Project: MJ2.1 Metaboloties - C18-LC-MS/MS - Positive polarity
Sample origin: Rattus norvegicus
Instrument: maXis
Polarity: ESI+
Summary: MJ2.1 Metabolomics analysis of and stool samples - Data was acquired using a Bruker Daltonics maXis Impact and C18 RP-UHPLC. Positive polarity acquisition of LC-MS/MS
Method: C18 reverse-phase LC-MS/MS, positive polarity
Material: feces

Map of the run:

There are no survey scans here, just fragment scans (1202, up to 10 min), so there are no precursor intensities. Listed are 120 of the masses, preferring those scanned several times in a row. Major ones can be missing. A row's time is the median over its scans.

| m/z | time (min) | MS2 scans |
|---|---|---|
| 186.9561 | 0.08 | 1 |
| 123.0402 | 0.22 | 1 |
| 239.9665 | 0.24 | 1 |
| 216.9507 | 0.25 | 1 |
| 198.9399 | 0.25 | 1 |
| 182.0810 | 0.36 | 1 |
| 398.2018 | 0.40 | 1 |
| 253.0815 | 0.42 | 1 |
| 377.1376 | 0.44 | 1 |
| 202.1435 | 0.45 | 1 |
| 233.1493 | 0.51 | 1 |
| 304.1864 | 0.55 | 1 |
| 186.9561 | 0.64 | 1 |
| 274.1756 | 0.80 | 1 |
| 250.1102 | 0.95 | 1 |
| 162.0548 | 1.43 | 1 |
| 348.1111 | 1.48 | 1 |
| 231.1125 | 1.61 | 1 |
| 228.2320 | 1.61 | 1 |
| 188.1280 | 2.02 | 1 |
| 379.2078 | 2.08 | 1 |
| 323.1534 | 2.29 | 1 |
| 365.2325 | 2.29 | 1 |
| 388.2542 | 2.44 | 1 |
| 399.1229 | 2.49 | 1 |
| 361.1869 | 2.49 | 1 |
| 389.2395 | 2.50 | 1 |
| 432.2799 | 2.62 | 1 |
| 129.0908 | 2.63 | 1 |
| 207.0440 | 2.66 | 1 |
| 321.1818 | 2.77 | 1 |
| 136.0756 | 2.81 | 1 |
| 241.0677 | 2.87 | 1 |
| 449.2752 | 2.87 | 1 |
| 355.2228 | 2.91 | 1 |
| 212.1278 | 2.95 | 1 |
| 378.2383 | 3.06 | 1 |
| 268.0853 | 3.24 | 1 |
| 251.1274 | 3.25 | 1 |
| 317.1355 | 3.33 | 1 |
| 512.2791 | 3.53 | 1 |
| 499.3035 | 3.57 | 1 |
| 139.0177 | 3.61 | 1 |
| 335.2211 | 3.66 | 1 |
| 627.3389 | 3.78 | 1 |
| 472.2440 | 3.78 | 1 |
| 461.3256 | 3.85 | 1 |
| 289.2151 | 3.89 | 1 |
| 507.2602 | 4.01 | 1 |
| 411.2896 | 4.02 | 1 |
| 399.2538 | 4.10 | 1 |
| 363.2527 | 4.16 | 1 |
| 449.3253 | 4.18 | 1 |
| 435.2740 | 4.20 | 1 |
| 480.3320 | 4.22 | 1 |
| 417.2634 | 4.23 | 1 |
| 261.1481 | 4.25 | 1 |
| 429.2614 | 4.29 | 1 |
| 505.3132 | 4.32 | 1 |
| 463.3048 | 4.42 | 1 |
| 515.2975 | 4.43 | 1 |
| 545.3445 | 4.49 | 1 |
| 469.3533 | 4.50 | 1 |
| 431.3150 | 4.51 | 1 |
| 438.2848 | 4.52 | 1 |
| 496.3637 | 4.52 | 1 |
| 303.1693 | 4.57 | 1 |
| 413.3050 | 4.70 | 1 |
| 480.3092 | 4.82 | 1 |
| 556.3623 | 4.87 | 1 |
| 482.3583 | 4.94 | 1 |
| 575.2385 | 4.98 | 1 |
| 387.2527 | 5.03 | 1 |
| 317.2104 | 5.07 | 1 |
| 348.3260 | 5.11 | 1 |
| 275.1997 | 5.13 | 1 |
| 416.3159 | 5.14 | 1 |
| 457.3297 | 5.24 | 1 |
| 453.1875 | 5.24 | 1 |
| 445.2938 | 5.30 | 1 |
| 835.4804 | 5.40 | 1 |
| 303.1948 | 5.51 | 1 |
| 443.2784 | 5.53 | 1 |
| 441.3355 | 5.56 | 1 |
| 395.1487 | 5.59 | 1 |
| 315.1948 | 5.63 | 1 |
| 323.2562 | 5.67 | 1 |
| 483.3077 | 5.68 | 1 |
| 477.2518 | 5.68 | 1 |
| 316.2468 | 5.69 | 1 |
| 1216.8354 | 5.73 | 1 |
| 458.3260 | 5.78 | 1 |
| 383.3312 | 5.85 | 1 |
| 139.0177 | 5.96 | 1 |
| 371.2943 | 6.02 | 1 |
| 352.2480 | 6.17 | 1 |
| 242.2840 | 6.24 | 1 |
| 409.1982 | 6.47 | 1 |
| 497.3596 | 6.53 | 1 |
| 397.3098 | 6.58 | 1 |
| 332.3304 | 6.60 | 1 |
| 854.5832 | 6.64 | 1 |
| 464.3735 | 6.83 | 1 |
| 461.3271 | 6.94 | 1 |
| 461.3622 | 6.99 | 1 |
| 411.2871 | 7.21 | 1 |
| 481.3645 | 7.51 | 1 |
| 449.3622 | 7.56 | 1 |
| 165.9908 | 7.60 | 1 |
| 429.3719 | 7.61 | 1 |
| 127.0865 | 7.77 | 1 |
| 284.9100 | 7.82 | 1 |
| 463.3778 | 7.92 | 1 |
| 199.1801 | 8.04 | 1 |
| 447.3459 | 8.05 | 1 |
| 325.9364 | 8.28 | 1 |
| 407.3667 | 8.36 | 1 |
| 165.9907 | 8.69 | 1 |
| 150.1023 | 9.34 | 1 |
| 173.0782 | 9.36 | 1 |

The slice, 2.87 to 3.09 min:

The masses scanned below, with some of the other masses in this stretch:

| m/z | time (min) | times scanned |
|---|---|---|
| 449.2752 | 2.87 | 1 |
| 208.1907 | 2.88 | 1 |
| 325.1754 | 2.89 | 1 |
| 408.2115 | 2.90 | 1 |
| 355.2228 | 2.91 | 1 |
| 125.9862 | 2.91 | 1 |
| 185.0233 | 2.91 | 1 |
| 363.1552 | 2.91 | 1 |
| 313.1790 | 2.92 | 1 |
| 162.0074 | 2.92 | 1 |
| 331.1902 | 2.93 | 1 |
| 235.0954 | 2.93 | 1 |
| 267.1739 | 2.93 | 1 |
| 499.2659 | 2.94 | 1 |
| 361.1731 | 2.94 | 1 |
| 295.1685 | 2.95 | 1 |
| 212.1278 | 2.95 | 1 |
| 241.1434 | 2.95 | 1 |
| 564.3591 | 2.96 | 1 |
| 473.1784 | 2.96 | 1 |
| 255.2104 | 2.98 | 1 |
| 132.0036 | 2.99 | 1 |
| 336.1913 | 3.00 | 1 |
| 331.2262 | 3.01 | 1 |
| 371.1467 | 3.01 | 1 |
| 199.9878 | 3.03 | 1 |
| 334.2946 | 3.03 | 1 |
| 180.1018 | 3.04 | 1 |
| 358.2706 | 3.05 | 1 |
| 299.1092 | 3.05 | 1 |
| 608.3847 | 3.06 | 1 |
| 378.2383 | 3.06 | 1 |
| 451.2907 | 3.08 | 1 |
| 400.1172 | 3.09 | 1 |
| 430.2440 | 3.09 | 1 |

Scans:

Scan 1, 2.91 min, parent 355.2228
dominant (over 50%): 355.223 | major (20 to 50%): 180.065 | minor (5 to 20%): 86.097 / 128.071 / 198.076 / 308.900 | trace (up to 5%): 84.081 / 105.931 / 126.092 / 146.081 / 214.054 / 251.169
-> Fragments with one fitting formula: 146.081 C6H12NO3+, 128.071 C6H10NO2+, 126.092 C7H12NO+, 86.097 C5H12N+, 84.081 C5H10N+.

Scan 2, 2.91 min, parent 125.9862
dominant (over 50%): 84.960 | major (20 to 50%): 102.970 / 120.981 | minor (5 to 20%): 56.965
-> Likely calcium adduct ion: CaC3H4NO2+. (p = 0.65)

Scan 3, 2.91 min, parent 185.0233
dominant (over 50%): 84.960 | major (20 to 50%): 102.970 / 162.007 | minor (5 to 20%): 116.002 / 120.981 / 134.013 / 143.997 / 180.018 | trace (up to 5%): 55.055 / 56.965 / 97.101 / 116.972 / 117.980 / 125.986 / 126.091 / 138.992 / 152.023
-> Likely calcium adduct ion: CaC5H9N2O3+. (p = 0.93)

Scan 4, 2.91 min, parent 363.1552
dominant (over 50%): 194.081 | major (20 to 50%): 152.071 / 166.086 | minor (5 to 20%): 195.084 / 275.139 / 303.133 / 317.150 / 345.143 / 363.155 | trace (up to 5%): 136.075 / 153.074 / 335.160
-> Best ion formula, uncertain: C18H23N2O6+. (p = 0.50).
Peaks:
- 136.075 = C8H10NO+
- 152.071 = C8H10NO2+
- 166.086 = C9H12NO2+
- 194.081 = C10H12NO3+
- 275.139 = C15H19N2O3+ (loss of C3H4O3)
- 303.133 = C16H19N2O4+ (loss of C2H4O2)
- 317.150 = C17H21N2O4+ (loss of CH2O2)
- 345.143 = C18H21N2O5+ (loss of H2O)
- 363.155 = precursor

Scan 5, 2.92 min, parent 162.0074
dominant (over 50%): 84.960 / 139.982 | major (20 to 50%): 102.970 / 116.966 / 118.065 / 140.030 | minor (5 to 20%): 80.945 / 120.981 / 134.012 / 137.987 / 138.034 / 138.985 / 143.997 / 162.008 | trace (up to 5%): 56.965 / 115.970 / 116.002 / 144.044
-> Reads as inorganic or metal-containing ion. (p = 0.80)

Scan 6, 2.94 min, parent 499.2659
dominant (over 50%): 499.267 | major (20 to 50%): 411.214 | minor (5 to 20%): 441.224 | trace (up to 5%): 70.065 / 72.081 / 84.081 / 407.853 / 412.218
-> Fragments with one fitting formula: 84.081 C5H10N+, 72.081 C4H10N+, 70.065 C4H8N+.

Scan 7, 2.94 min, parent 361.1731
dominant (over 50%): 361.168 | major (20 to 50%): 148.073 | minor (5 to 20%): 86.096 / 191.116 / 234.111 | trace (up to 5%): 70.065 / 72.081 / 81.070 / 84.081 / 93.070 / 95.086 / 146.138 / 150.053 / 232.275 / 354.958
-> Ranked ion formulas (unconfirmed): C17H26N2NaO5+ 0.14. Fragments with one fitting formula: 95.086 C7H11+, 93.070 C7H9+, 86.096 C5H12N+, 84.081 C5H10N+, 81.070 C6H9+, 72.081 C4H10N+, 70.065 C4H8N+.

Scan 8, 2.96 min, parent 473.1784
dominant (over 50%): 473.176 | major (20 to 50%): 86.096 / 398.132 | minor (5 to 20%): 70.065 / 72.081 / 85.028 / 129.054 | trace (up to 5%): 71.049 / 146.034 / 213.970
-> Fragments with one fitting formula: 129.054 C6H9O3+, 86.096 C5H12N+, 85.028 C4H5O2+, 72.081 C4H10N+, 71.049 C4H7O+, 70.065 C4H8N+.

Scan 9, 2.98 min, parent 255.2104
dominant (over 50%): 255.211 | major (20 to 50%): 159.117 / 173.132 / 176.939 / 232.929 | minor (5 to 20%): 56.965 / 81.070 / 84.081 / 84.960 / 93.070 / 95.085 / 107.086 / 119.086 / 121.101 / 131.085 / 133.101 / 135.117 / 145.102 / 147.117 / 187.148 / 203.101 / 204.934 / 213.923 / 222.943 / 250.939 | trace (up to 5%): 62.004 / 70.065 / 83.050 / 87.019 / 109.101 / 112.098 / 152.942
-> Neutral losses: C5H8 to 187.148. Fragments with one fitting formula: 173.132 C13H17+, 159.117 C12H15+, 147.117 C11H15+, 145.102 C11H13+, 135.117 C10H15+, 133.101 C10H13+, 121.101 C9H13+, 119.086 C9H11+, 109.101 C8H13+, 107.086 C8H11+, 95.085 C7H11+, 93.070 C7H9+, 81.070 C6H9+.

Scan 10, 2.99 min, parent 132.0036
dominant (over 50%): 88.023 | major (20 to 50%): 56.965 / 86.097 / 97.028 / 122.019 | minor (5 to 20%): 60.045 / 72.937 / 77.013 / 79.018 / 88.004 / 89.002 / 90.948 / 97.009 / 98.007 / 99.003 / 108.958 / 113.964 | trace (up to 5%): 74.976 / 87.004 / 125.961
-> Unknown.

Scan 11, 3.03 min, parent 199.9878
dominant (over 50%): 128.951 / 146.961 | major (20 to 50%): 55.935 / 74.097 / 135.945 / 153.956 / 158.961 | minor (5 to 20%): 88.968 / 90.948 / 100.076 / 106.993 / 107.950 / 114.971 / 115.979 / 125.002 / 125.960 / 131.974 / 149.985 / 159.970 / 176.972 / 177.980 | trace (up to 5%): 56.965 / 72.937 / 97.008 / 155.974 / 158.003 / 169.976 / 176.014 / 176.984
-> Reads as inorganic or metal-containing ion. (p = 0.80)

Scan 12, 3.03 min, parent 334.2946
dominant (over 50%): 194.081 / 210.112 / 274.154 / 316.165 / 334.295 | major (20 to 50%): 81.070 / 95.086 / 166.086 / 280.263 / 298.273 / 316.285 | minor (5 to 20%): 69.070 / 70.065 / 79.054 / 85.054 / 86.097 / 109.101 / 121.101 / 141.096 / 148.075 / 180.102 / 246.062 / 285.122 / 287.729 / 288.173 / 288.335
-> Best ion formula, uncertain: C18H40NO4+. A better scan would help confirm this.

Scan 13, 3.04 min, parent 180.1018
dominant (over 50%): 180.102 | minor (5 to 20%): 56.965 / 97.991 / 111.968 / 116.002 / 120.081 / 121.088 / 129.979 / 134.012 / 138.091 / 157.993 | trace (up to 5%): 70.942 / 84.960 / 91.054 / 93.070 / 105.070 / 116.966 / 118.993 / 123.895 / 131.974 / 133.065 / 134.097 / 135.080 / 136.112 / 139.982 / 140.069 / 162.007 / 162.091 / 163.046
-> The ion is C10H14NO2+. May be an in-source fragment.

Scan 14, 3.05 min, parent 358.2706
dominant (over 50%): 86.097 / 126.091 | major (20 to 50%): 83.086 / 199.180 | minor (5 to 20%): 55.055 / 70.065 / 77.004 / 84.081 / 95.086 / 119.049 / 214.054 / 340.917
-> C18H36N3O4+; most likely C18H35N3O4 as [M+H]+. No structure assigned. (p = 0.93).
Peaks:
- 55.055 = C4H7+
- 70.065 = C4H8N+
- 83.086 = C6H11+
- 84.081 = C5H10N+
- 86.097 = C5H12N+
- 95.086 = C7H11+
- 119.049 = C8H7O+
- 126.091 = C7H12NO+
- 199.180 = C11H23N2O+
Possible structures for C18H35N3O4 [M+H]+ (probability):
- Leu-leu-leu, CC(C)CC(N)C(=O)NC(CC(C)C)C(=O)NC(CC(C)C)C(=O)O (17%)
- none of these (83%)

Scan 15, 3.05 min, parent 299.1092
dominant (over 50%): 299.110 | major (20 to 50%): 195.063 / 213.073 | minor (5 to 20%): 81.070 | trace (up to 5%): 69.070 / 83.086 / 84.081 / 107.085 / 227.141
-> Fragments with one fitting formula: 107.085 C8H11+, 84.081 C5H10N+, 83.086 C6H11+, 81.070 C6H9+, 69.070 C5H9+.

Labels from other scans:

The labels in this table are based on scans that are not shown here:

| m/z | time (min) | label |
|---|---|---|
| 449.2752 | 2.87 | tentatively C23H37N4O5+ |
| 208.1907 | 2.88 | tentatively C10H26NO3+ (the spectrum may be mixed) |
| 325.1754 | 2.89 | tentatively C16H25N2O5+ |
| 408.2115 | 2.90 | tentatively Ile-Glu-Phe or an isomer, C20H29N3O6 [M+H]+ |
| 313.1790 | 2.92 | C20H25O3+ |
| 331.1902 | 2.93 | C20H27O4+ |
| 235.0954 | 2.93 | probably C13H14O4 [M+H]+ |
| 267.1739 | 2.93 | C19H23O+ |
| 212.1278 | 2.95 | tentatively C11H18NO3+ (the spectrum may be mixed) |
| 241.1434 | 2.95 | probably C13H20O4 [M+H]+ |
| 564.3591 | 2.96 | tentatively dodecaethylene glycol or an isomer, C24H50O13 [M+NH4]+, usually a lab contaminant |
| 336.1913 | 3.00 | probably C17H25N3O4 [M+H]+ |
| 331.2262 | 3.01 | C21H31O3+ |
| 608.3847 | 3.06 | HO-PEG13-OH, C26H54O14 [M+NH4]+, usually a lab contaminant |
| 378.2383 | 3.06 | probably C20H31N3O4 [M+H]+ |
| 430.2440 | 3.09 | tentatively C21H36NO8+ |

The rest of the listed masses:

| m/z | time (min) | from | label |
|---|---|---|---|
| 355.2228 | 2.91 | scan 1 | no label |
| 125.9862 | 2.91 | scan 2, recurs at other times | probably a calcium adduct ion (perhaps background, or a peak's tail) |
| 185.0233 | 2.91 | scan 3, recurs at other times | probably a calcium adduct ion (perhaps background, or a peak's tail) |
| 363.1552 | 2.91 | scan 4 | tentatively C18H23N2O6+ |
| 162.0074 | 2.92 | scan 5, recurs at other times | probably an inorganic or metal-containing ion (perhaps background, or a peak's tail) |
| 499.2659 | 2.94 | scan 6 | no label |
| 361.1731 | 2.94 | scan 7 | no label |
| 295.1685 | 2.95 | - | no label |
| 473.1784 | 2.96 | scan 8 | no label |
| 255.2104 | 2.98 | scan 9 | no label |
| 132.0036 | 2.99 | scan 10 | no label |
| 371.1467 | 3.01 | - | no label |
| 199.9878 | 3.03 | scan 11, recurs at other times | probably an inorganic or metal-containing ion (perhaps background, or a peak's tail) |
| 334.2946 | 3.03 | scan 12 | tentatively C18H40NO4+ |
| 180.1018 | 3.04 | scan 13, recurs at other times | probably C10H14NO2+ (perhaps background, or a peak's tail) |
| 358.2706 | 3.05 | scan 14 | probably C18H35N3O4 [M+H]+ |
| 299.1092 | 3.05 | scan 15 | no label |
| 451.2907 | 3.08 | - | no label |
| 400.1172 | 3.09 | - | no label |